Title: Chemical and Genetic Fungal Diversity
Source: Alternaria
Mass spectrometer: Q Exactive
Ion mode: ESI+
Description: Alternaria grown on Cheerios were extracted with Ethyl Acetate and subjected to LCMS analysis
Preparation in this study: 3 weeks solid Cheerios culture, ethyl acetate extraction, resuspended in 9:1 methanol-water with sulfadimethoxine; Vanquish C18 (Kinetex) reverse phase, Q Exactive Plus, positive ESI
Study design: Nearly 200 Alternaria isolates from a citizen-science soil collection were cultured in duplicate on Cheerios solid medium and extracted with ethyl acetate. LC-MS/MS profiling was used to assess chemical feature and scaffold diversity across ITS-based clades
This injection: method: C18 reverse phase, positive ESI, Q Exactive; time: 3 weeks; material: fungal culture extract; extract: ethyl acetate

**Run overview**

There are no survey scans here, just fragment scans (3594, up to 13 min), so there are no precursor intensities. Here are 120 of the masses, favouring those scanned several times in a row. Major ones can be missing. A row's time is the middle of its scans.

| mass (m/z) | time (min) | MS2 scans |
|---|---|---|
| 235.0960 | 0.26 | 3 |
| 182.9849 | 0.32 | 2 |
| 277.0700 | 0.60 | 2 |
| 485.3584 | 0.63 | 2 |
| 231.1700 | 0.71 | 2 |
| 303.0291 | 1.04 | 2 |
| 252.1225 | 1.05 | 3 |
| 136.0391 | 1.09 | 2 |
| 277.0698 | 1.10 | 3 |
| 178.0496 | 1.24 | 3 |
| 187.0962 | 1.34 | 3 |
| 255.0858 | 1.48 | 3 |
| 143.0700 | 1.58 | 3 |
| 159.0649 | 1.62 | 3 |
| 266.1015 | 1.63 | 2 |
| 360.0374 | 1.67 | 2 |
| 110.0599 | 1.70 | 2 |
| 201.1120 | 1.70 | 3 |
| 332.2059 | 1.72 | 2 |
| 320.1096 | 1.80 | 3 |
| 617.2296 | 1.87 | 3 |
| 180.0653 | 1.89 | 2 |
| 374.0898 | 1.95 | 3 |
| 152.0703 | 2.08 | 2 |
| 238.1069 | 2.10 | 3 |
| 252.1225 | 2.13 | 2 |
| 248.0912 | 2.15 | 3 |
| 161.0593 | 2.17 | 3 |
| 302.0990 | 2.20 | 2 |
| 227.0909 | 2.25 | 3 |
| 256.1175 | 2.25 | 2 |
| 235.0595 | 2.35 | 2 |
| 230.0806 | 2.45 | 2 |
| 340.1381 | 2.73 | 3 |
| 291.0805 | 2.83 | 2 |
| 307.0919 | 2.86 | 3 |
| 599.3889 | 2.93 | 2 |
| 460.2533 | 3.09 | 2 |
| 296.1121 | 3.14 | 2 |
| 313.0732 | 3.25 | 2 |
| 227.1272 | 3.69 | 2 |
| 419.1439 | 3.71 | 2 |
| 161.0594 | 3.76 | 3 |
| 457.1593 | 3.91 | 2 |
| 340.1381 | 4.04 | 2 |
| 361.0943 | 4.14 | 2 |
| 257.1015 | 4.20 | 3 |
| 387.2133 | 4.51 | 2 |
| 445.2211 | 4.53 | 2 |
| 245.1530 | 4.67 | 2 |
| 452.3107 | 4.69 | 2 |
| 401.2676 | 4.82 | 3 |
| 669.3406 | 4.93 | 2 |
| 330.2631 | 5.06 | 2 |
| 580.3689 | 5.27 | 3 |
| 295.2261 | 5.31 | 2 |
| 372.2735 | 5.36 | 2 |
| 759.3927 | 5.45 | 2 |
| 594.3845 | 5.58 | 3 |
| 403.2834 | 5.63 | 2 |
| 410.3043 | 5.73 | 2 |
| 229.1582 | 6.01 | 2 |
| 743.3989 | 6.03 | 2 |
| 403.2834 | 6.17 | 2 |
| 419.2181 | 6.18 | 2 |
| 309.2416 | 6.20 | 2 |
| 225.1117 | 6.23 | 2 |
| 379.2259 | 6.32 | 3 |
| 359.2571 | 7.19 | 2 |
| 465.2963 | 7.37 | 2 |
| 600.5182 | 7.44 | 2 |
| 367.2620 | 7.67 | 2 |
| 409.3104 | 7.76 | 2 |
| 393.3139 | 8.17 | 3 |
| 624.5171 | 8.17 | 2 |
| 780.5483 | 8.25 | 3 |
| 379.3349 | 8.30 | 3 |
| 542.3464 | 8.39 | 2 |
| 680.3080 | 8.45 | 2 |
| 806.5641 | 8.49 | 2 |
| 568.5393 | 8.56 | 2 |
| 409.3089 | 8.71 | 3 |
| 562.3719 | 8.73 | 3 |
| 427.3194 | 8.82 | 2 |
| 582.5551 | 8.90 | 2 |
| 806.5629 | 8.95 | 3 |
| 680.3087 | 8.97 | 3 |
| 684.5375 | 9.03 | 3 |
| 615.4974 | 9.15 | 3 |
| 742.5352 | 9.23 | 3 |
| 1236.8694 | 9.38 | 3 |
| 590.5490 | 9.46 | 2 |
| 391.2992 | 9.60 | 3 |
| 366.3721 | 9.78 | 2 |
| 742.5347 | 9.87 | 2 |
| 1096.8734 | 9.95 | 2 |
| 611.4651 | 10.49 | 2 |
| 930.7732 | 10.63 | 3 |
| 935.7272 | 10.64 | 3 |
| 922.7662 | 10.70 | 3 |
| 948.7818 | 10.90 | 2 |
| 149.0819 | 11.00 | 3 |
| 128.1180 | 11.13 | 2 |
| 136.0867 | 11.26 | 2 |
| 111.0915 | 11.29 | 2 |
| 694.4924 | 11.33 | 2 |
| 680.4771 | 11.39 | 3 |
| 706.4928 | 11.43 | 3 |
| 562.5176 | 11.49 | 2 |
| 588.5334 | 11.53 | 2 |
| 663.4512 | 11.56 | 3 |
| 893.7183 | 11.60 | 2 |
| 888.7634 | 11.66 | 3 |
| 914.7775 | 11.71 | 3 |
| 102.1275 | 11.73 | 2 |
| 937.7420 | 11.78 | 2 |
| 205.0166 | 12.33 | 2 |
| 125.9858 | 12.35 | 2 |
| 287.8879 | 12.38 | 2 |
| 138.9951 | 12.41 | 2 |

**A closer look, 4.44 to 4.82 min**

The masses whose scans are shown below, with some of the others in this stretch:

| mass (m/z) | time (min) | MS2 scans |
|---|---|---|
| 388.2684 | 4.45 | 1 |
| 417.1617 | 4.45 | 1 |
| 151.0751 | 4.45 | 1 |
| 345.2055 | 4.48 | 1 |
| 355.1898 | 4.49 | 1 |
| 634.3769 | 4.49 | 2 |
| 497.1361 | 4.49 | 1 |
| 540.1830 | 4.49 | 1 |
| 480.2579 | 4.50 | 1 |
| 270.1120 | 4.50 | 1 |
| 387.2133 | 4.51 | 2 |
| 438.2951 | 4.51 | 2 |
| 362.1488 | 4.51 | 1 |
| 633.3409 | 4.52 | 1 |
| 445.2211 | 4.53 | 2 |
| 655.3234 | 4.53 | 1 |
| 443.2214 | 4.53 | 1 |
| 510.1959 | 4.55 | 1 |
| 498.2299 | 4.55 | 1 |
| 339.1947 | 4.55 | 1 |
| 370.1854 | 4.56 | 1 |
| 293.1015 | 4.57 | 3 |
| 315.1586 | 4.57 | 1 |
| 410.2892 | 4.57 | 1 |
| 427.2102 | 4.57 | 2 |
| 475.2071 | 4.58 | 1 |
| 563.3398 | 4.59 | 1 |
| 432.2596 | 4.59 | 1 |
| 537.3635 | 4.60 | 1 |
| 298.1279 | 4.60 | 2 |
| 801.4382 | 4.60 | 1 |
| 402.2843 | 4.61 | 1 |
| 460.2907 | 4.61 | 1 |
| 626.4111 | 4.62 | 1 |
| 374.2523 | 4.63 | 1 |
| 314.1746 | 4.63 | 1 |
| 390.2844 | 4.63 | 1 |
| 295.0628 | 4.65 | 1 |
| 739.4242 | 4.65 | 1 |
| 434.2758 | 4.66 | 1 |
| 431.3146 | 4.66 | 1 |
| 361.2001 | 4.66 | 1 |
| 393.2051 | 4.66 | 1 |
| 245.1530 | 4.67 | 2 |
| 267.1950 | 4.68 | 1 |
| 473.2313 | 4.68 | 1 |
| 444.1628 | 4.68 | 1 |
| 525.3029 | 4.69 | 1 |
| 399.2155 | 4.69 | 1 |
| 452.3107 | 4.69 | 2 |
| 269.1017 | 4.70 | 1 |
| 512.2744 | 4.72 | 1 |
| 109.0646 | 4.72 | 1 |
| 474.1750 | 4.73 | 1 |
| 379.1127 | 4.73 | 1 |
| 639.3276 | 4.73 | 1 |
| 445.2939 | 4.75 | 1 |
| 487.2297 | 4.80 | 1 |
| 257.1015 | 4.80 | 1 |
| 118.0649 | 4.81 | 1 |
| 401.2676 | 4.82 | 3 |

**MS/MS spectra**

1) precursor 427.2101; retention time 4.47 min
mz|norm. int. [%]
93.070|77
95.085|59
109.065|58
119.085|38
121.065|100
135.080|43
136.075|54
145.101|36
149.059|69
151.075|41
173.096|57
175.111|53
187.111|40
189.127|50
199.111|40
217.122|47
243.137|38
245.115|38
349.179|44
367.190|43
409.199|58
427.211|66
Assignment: Ion formula C25H31O6+; adduct and structure open. Confidence 0.95.
Assigned peaks:
- 93.070 C7H9+
- 95.085 C7H11+
- 109.065 C7H9O+
- 119.085 C9H11+
- 121.065 C8H9O+
- 135.080 C9H11O+
- 145.101 C11H13+
- 149.059 C9H9O2+
- 151.075 C9H11O2+
- 173.096 C12H13O+
- 175.111 C12H15O+
- 187.111 C13H15O+
- 189.127 C13H17O+
- 199.111 C14H15O+
- 217.122 C14H17O2+
- 243.137 C16H19O2+
- 349.179 C23H25O3+ (loss of C2H6O3)
- 367.190 C23H27O4+ (loss of C2H4O2)
- 409.199 C25H29O5+ (loss of H2O)
- 427.211 C25H31O6+ (precursor)

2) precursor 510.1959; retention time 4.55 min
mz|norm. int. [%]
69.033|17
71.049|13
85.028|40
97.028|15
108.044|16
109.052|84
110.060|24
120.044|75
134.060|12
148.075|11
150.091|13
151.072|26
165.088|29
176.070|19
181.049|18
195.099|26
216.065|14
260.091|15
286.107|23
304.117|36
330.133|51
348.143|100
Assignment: Ion C24H32NO11+, likely [M+H]+ of C24H31NO11; structure open. Confidence 0.99.
Assigned peaks:
- 69.033 C4H5O+
- 71.049 C4H7O+
- 85.028 C4H5O2+
- 97.028 C5H5O2+
- 108.044 C6H6NO+
- 109.052 C6H7NO+•
- 110.060 C6H8NO+
- 120.044 C7H6NO+
- 134.060 C8H8NO+
- 148.075 C9H10NO+
- 150.091 C9H12NO+
- 176.070 C10H10NO2+
- 181.049 C9H9O4+
- 216.065 C12H10NO3+
- 260.091 C14H14NO4+
- 286.107 C16H16NO4+
- 304.117 C16H18NO5+
- 330.133 C18H20NO5+
- 348.143 C18H22NO6+

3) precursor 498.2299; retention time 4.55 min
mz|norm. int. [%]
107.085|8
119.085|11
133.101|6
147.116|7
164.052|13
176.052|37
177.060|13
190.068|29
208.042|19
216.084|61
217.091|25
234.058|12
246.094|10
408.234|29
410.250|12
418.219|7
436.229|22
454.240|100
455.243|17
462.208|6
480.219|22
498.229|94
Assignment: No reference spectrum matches. Candidate ion formulas, none certain: C28H36NO5S+, score 0.88. Assuming C28H36NO5S+: fragment formulas: 480.219 C28H34NO4S+, 462.208 C28H32NO3S+, 454.240 C27H36NO3S+, 436.229 C27H34NO2S+, 418.219 C27H32NOS+, 410.250 C26H36NOS+, 408.234 C26H34NOS+, 246.094 C14H16NOS+, 234.058 C12H12NO2S+, 216.084 C13H14NS+, 208.042 C10H10NO2S+, 190.068 C11H12NS+, 176.052 C10H10NS+, 164.052 C9H10NS+, 147.116 C11H15+, 133.101 C10H13+, 119.085 C9H11+, 107.085 C8H11+. Neutral losses: H2O to 480.219, CO2 to 454.240.

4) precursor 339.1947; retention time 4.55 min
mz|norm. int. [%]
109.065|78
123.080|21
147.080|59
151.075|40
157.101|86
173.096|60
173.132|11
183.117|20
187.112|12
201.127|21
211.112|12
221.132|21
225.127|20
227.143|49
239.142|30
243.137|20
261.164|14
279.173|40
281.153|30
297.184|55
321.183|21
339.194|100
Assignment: Ion formula C22H27O3+; adduct and structure open. Confidence 1.00.
Assigned peaks:
- 109.065 C7H9O+
- 123.080 C8H11O+
- 147.080 C10H11O+
- 151.075 C9H11O2+
- 157.101 C12H13+
- 173.096 C12H13O+
- 173.132 C13H17+
- 183.117 C14H15+
- 187.112 C13H15O+
- 201.127 C14H17O+
- 211.112 C15H15O+
- 221.132 C17H17+
- 225.127 C16H17O+
- 227.143 C16H19O+
- 239.142 C17H19O+
- 243.137 C16H19O2+ (loss of C6H8O)
- 261.164 C20H21+ (loss of C2H6O3)
- 279.173 C20H23O+ (loss of C2H4O2)
- 281.153 C19H21O2+ (loss of C3H6O)
- 297.184 C20H25O2+ (loss of C2H2O)
- 321.183 C22H25O2+ (loss of H2O)
- 339.194 C22H27O3+ (precursor)

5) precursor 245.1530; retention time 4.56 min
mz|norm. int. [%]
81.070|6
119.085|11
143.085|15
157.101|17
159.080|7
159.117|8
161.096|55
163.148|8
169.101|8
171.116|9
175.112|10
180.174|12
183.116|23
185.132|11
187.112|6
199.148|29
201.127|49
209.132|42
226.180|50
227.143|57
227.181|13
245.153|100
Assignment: Ion formula C16H21O2+; adduct and structure open. Confidence 0.99.
Assigned peaks:
- 81.070 C6H9+
- 119.085 C9H11+
- 143.085 C11H11+
- 157.101 C12H13+ (loss of C4H8O2)
- 159.080 C11H11O+ (loss of C5H10O)
- 159.117 C12H15+ (loss of C4H6O2)
- 161.096 C11H13O+ (loss of C5H8O)
- 163.148 C12H19+ (loss of C4H2O2)
- 169.101 C13H13+ (loss of C3H8O2)
- 171.116 C13H15+ (loss of C3H6O2)
- 175.112 C12H15O+ (loss of C4H6O)
- 183.116 C14H15+ (loss of C2H6O2)
- 185.132 C14H17+ (loss of C2H4O2)
- 187.112 C13H15O+ (loss of C3H6O)
- 199.148 C15H19+ (loss of CH2O2)
- 201.127 C14H17O+ (loss of C2H4O)
- 209.132 C16H17+ (loss of 2 H2O)
- 227.143 C16H19O+ (loss of H2O)
- 245.153 C16H21O2+ (precursor)

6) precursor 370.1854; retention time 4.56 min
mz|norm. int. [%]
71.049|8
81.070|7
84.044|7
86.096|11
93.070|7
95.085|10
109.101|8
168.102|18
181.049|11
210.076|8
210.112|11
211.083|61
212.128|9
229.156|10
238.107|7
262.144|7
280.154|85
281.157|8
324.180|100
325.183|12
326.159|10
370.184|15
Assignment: Ion C18H28NO7+, likely [M+H]+ of C18H27NO7; structure open. Confidence 0.92.
Assigned peaks:
- 71.049 C4H7O+
- 81.070 C6H9+
- 84.044 C4H6NO+
- 86.096 C5H12N+
- 93.070 C7H9+
- 95.085 C7H11+
- 109.101 C8H13+
- 168.102 C9H14NO2+
- 181.049 C9H9O4+
- 210.076 C10H12NO4+
- 210.112 C11H16NO3+
- 211.083 C10H13NO4+•
- 212.128 C11H18NO3+
- 238.107 C12H16NO4+
- 262.144 C15H20NO3+
- 280.154 C15H22NO4+ (loss of C3H6O3)
- 324.180 C17H26NO5+ (loss of CH2O2)
- 326.159 C16H24NO6+ (loss of C2H4O)
- 370.184 C18H28NO7+ (precursor)

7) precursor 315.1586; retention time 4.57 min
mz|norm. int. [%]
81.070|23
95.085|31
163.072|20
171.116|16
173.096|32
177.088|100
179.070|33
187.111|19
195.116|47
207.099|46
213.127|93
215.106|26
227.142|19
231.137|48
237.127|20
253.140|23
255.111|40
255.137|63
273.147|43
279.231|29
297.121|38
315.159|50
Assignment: Ion formula C19H23O4+; adduct and structure open. Confidence 0.99.
Assigned peaks:
- 81.070 C6H9+
- 95.085 C7H11+
- 171.116 C13H15+
- 173.096 C12H13O+
- 179.070 C10H11O3+
- 187.111 C13H15O+
- 195.116 C15H15+
- 213.127 C15H17O+
- 215.106 C14H15O2+
- 227.142 C16H19O+ (loss of C3H4O3)
- 231.137 C15H19O2+ (loss of C4H4O2)
- 237.127 C17H17O+ (loss of C2H6O3)
- 255.137 C17H19O2+ (loss of C2H4O2)
- 273.147 C17H21O3+ (loss of C2H2O)
- 315.159 C19H23O4+ (precursor)

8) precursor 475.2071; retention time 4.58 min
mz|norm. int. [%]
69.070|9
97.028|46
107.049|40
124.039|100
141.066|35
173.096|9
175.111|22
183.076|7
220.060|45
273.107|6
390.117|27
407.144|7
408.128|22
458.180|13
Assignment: Ion formula probably C24H31N2O8+. Confidence 0.64.
Assigned peaks:
- 69.070 C5H9+
- 97.028 C5H5O2+
- 107.049 C7H7O+
- 124.039 C6H6NO2+
- 141.066 C6H9N2O2+
- 173.096 C12H13O+
- 175.111 C12H15O+
- 183.076 C8H11N2O3+
- 220.060 C11H10NO4+
- 273.107 C11H17N2O6+
- 390.117 C19H20NO8+ (loss of C5H11N)
- 407.144 C19H23N2O8+ (loss of C5H8)
- 458.180 C24H28NO8+ (loss of NH3)

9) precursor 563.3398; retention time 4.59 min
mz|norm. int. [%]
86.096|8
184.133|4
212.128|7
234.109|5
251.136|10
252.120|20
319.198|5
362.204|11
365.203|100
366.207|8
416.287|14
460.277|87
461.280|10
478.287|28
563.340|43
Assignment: Ion C27H48N4NaO7+, likely [M+Na]+ of C27H48N4O7; structure open. Confidence 0.81.
Assigned peaks:
- 86.096 C5H12N+
- 184.133 C10H18NO2+
- 212.128 C11H18NO3+
- 234.109 C11H17NNaO3+
- 251.136 C11H20N2NaO3+
- 252.120 C11H19NNaO4+
- 319.198 C16H28N2NaO3+
- 362.204 C17H29N3NaO4+
- 416.287 C22H39N3NaO3+
- 460.277 C23H39N3NaO5+
- 478.287 C23H41N3NaO6+ (loss of C4H7NO)
- 563.340 C27H48N4NaO7+ (precursor)

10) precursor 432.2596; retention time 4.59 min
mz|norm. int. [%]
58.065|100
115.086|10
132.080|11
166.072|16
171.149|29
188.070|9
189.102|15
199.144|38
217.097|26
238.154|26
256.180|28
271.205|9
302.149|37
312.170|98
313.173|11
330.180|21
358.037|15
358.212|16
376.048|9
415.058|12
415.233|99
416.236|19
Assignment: Tentatively Tentoxin, CC(C)CC1NC(=O)C(C)N(C)C(=O)CNC(=O)C(=Cc2ccccc2)N(C)C1=O or a related isomer (C22H30N4O4, [M+NH4]+). Confidence 0.65.
Assigned peaks:
- 58.065 C3H8N+
- 115.086 C5H11N2O+
- 132.080 C9H10N+
- 166.072 C6H8N5O+
- 171.149 C9H19N2O+
- 188.070 C11H10NO2+
- 189.102 C11H13N2O+
- 199.144 C10H19N2O2+
- 217.097 C12H13N2O2+
- 238.154 C12H20N3O2+
- 256.180 C16H22N3+
- 271.205 C19H27O+
- 302.149 C16H20N3O3+
- 312.170 C18H22N3O2+
- 330.180 C18H24N3O3+
- 358.212 C20H28N3O3+ (loss of C2H6N2O)
- 415.233 C22H31N4O4+ (loss of NH3)

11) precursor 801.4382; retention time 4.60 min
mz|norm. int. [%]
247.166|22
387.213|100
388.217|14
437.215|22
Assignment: Ion formula probably C42H66NaO13+. This ion alone may not settle the call. Confidence 0.51.
Assigned peaks:
- 247.166 C14H24NaO2+
- 387.213 C21H32NaO5+

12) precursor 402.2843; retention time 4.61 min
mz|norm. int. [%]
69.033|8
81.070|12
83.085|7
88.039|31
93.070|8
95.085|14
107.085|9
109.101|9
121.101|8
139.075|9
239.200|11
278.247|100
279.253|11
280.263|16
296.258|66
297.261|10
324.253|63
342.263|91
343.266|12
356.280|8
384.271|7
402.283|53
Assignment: Ion C21H40NO6+, likely [M+H]+ of C21H39NO6; structure open. Confidence 0.85.
Assigned peaks:
- 69.033 C4H5O+
- 81.070 C6H9+
- 83.085 C6H11+
- 88.039 C3H6NO2+
- 93.070 C7H9+
- 95.085 C7H11+
- 107.085 C8H11+
- 109.101 C8H13+
- 121.101 C9H13+
- 139.075 C8H11O2+
- 239.200 C15H27O2+
- 278.247 C18H32NO+
- 280.263 C18H34NO+
- 296.258 C18H34NO2+
- 324.253 C19H34NO3+ (loss of C2H6O3)
- 342.263 C19H36NO4+ (loss of C2H4O2)
- 356.280 C20H38NO4+ (loss of CH2O2)
- 402.283 C21H40NO6+ (precursor)

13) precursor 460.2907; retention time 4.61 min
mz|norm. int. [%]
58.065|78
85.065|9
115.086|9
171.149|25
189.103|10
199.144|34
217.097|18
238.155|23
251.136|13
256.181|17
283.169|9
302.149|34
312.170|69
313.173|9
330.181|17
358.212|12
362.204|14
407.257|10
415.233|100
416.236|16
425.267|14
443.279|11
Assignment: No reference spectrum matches. Candidate ion formulas, none certain: C24H38N5O4+, score 0.20. Neutral losses: C2H7N to 415.233. Small ions: 171.149 C9H19N2O+, 115.086 C5H11N2O+, 85.065 C5H9O+, 58.065 C3H8N+.

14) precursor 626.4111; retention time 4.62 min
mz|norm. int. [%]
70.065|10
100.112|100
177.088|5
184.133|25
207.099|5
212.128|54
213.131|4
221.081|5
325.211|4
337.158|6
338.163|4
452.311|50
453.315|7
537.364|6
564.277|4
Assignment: Ion C31H56N5O8+, likely [M+H]+ of C31H55N5O8; structure open. Confidence 0.92.
Assigned peaks:
- 70.065 C4H8N+
- 100.112 C6H14N+
- 184.133 C10H18NO2+
- 212.128 C11H18NO3+
- 325.211 C17H29N2O4+
- 337.158 C25H21O+
- 452.311 C24H42N3O5+
- 537.364 C28H49N4O6+ (loss of C3H7NO2)

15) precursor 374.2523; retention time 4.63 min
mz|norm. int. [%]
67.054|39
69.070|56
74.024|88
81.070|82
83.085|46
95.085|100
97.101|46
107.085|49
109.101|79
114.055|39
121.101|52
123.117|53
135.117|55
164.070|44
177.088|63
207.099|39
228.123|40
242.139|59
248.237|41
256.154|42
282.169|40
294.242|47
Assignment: Ion C19H36NO6+, likely [M+H]+ of C19H35NO6; structure open. Confidence 0.94.
Assigned peaks:
- 67.054 C5H7+
- 69.070 C5H9+
- 74.024 C2H4NO2+
- 81.070 C6H9+
- 83.085 C6H11+
- 95.085 C7H11+
- 97.101 C7H13+
- 107.085 C8H11+
- 109.101 C8H13+
- 114.055 C5H8NO2+
- 121.101 C9H13+
- 123.117 C9H15+
- 135.117 C10H15+
- 164.070 C9H10NO2+
- 228.123 C11H18NO4+
- 242.139 C12H20NO4+
- 248.237 C17H30N+
- 256.154 C13H22NO4+
- 294.242 C18H32NO2+ (loss of CH4O4)

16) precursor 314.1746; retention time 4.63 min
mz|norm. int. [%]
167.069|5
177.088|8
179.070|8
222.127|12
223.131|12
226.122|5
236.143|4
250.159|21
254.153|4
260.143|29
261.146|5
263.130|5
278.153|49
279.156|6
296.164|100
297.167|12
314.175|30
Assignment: Ion formula C19H24NO3+; adduct and structure open. Confidence 0.99.
Assigned peaks:
- 179.070 C10H11O3+
- 222.127 C16H16N+ (loss of C3H8O3)
- 226.122 C15H16NO+ (loss of C4H8O2)
- 236.143 C17H18N+ (loss of C2H6O3)
- 250.159 C18H20N+ (loss of CH2O2 + H2O)
- 254.153 C17H20NO+ (loss of C2H4O2)
- 260.143 C19H18N+ (loss of 3 H2O)
- 278.153 C19H20NO+ (loss of 2 H2O)
- 296.164 C19H22NO2+ (loss of H2O)
- 314.175 C19H24NO3+ (precursor)

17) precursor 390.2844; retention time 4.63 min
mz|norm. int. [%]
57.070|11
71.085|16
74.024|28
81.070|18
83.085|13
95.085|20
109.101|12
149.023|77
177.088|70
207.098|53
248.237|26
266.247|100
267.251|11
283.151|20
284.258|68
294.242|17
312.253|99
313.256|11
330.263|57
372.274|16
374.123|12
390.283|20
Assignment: Ion C20H40NO6+, likely [M+H]+ of C20H39NO6; structure open. Confidence 0.96.
Assigned peaks:
- 57.070 C4H9+
- 71.085 C5H11+
- 74.024 C2H4NO2+
- 81.070 C6H9+
- 83.085 C6H11+
- 95.085 C7H11+
- 109.101 C8H13+
- 149.023 C8H5O3+
- 248.237 C17H30N+
- 266.247 C17H32NO+
- 284.258 C17H34NO2+
- 294.242 C18H32NO2+
- 312.253 C18H34NO3+ (loss of C2H6O3)
- 330.263 C18H36NO4+ (loss of C2H4O2)
- 372.274 C20H38NO5+ (loss of H2O)
- 390.283 C20H40NO6+ (precursor)

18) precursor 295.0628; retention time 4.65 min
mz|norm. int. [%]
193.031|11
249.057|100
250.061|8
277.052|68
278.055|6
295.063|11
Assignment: Tentatively MSA-2, COc1cc2cc(C(=O)CCC(=O)O)sc2cc1OC or a related isomer (C14H14O5S, [M+H]+). Confidence 0.58.
Assigned peaks:
- 193.031 C10H9O2S+
- 249.057 C13H13O3S+ (loss of CH2O2)
- 277.052 C14H13O4S+ (loss of H2O)
- 295.063 C14H15O5S+ (precursor)
Possible structures for C14H14O5S [M+H]+ (probability):
- MSA-2, COc1cc2cc(C(=O)CCC(=O)O)sc2cc1OC, p=11%
- something else, p=89%

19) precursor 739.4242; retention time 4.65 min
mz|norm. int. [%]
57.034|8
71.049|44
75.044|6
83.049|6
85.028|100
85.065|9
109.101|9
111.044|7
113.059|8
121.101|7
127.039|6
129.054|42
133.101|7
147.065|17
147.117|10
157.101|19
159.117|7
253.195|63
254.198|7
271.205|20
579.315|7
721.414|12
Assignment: Tentatively CC1OC(OC2C(OC3CCC4(C)C(=CCC5C4CCC4(C)C5CC5OC6(CCC(CO)CO6)C(C)C54)C3)OC(CO)C(O)C2O)C(O)C(O)C1O or a related isomer (C39H62O13, [M+H]+). Confidence 0.52. Class: Steroids and steroid derivatives.
Assigned peaks:
- 57.034 C3H5O+
- 71.049 C4H7O+
- 75.044 C3H7O2+
- 83.049 C5H7O+
- 85.028 C4H5O2+
- 85.065 C5H9O+
- 109.101 C8H13+
- 111.044 C6H7O2+
- 113.059 C6H9O2+
- 121.101 C9H13+
- 127.039 C6H7O3+
- 129.054 C6H9O3+
- 133.101 C10H13+
- 147.065 C6H11O4+
- 147.117 C11H15+
- 157.101 C12H13+
- 159.117 C12H15+
- 253.195 C19H25+
- 271.205 C19H27O+
- 579.315 C31H47O10+
- 721.414 C39H61O12+ (loss of H2O)

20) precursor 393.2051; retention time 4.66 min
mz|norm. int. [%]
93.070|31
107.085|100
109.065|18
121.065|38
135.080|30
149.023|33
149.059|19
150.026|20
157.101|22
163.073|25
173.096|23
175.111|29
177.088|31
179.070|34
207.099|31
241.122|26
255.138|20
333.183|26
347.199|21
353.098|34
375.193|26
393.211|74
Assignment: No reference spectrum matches. Formula: undetermined. Neutral losses: CH2O2 to 347.199. Small ions: 157.101 C12H13+, 135.080 C9H11O+, 121.065 C8H9O+, 109.065 C7H9O+, 107.085 C8H11+, 93.070 C7H9+.

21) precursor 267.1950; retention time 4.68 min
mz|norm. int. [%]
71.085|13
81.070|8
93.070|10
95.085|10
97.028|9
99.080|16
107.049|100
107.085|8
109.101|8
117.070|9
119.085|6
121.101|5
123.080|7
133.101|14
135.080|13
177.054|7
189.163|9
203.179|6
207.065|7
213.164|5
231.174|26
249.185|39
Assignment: Ion formula C16H27O3+; adduct and structure open. Confidence 0.98.
Assigned peaks:
- 71.085 C5H11+
- 81.070 C6H9+
- 93.070 C7H9+
- 95.085 C7H11+
- 97.028 C5H5O2+
- 99.080 C6H11O+
- 107.049 C7H7O+
- 107.085 C8H11+
- 109.101 C8H13+
- 117.070 C9H9+
- 119.085 C9H11+
- 121.101 C9H13+
- 123.080 C8H11O+
- 133.101 C10H13+
- 135.080 C9H11O+
- 189.163 C14H21+ (loss of C2H6O3)
- 203.179 C15H23+ (loss of CH2O2 + H2O)
- 213.164 C16H21+ (loss of 3 H2O)
- 231.174 C16H23O+ (loss of 2 H2O)
- 249.185 C16H25O2+ (loss of H2O)

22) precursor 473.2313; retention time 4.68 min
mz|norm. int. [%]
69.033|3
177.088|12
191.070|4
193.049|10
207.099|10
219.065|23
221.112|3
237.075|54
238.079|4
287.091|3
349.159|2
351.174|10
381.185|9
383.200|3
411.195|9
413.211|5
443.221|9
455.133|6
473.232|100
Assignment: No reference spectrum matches. Formula: undetermined. Neutral losses: CH2O to 443.221. Small ions: 69.033 C4H5O+.

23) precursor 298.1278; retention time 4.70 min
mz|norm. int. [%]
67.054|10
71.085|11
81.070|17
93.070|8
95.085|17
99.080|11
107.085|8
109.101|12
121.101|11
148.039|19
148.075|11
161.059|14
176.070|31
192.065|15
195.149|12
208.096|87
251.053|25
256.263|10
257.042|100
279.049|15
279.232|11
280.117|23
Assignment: Ion formula probably C14H20NO6+. Confidence 0.81.
Assigned peaks:
- 67.054 C5H7+
- 71.085 C5H11+
- 81.070 C6H9+
- 93.070 C7H9+
- 95.085 C7H11+
- 99.080 C6H11O+
- 107.085 C8H11+
- 109.101 C8H13+
- 121.101 C9H13+
- 148.039 C8H6NO2+
- 148.075 C9H10NO+
- 161.059 C10H9O2+
- 176.070 C10H10NO2+
- 192.065 C10H10NO3+
- 208.096 C11H14NO3+ (loss of C3H6O3)
- 280.117 C14H18NO5+ (loss of H2O)

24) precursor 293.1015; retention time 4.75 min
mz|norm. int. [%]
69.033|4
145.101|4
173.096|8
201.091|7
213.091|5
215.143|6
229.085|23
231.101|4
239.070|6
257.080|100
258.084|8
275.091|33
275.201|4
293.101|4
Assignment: Formula C15H16O6, ion [M+H]+. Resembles Altenuene (COc1cc(O)c2c(c1)C1=CC(O)C(O)CC1(C)OC2=O) but not peak for peak; possibly an isomer.
Assigned peaks:
- 69.033 C4H5O+
- 201.091 C13H13O2+ (loss of C2H4O4)
- 213.091 C14H13O2+ (loss of CH4O4)
- 229.085 C14H13O3+ (loss of CH2O2 + H2O)
- 231.101 C14H15O3+ (loss of CH2O3)
- 239.070 C15H11O3+ (loss of 3 H2O)
- 257.080 C15H13O4+ (loss of 2 H2O)
- 275.091 C15H15O5+ (loss of H2O)
- 293.101 C15H17O6+ (precursor)

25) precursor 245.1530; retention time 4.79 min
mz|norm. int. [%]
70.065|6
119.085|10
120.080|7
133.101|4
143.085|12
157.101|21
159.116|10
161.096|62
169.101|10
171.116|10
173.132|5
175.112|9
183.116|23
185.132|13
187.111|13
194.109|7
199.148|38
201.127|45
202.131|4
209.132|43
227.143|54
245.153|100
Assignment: The ion is best explained as C16H21O2+.
Assigned peaks:
- 119.085 C9H11+
- 133.101 C10H13+
- 143.085 C11H11+
- 157.101 C12H13+ (loss of C4H8O2)
- 159.116 C12H15+ (loss of C4H6O2)
- 161.096 C11H13O+ (loss of C5H8O)
- 169.101 C13H13+ (loss of C3H8O2)
- 171.116 C13H15+ (loss of C3H6O2)
- 173.132 C13H17+ (loss of C3H4O2)
- 175.112 C12H15O+ (loss of C4H6O)
- 183.116 C14H15+ (loss of C2H6O2)
- 185.132 C14H17+ (loss of C2H4O2)
- 187.111 C13H15O+ (loss of C3H6O)
- 194.109 C15H14+•
- 199.148 C15H19+ (loss of CH2O2)
- 201.127 C14H17O+ (loss of C2H4O)
- 209.132 C16H17+ (loss of 2 H2O)
- 227.143 C16H19O+ (loss of H2O)
- 245.153 C16H21O2+ (precursor)

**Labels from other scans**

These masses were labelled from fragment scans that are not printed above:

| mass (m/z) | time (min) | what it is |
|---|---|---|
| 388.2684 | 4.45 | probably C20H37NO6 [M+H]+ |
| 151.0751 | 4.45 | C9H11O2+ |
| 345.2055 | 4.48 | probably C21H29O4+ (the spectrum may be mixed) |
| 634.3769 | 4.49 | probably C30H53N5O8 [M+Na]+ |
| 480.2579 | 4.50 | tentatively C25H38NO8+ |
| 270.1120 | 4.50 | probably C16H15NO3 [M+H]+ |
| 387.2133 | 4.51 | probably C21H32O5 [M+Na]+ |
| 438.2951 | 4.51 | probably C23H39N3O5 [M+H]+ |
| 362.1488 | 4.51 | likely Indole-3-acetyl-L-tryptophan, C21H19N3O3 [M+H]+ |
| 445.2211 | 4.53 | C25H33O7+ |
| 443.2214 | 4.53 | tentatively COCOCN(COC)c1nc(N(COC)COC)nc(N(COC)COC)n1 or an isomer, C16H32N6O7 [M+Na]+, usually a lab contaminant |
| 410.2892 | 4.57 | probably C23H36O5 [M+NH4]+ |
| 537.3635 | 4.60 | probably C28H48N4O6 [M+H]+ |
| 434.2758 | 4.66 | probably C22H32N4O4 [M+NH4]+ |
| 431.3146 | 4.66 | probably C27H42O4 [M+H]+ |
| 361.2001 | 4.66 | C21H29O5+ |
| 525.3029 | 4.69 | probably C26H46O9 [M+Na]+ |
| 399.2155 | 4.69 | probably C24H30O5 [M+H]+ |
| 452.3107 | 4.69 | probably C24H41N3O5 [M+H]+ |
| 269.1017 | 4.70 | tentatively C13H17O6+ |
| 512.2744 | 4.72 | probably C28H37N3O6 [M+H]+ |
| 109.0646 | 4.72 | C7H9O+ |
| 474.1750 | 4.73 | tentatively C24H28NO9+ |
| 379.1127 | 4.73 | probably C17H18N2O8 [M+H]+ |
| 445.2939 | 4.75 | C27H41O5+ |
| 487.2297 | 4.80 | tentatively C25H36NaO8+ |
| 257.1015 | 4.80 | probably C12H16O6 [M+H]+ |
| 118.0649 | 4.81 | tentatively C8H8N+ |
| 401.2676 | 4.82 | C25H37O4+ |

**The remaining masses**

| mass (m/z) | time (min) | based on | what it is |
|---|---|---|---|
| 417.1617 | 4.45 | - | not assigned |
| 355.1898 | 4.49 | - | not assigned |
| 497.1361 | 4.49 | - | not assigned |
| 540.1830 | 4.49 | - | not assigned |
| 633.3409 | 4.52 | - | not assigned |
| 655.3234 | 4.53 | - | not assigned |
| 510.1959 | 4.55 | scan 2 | probably C24H31NO11 [M+H]+ |
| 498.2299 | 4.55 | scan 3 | not assigned |
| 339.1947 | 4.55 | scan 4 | C22H27O3+ |
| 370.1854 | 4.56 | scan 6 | probably C18H27NO7 [M+H]+ |
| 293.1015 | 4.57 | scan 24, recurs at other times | tentatively Altenuene or an isomer, C15H16O6 [M+H]+ (perhaps background, or a peak's tail) |
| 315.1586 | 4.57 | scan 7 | C19H23O4+ |
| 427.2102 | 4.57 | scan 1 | C25H31O6+ |
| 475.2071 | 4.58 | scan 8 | tentatively C24H31N2O8+ |
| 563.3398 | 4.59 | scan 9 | probably C27H48N4O7 [M+Na]+ |
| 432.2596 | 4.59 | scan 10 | tentatively Tentoxin or an isomer, C22H30N4O4 [M+NH4]+ |
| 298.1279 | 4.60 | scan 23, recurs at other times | tentatively C14H20NO6+ (perhaps background, or a peak's tail) |
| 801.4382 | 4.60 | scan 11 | tentatively C42H66NaO13+ |
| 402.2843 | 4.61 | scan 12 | probably C21H39NO6 [M+H]+ |
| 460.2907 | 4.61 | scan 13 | not assigned |
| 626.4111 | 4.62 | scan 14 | probably C31H55N5O8 [M+H]+ |
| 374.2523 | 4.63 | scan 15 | probably C19H35NO6 [M+H]+ |
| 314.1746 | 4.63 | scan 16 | C19H24NO3+ |
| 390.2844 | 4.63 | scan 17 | probably C20H39NO6 [M+H]+ |
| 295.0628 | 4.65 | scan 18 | tentatively MSA-2 or an isomer, C14H14O5S [M+H]+ |
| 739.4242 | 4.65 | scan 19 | tentatively CC1OC(OC2C(OC3CCC4(C)C(=CCC5C4CCC4(C)C5CC5OC6(CCC(CO)CO6)C(C)C54)C3)OC(CO)C(O)C2O)C(O)C(O)C1O or an isomer, C39H62O13 [M+H]+ |
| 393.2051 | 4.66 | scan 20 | not assigned |
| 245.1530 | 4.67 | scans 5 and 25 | C16H21O2+ |
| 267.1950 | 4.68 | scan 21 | C16H27O3+ |
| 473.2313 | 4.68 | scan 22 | not assigned |
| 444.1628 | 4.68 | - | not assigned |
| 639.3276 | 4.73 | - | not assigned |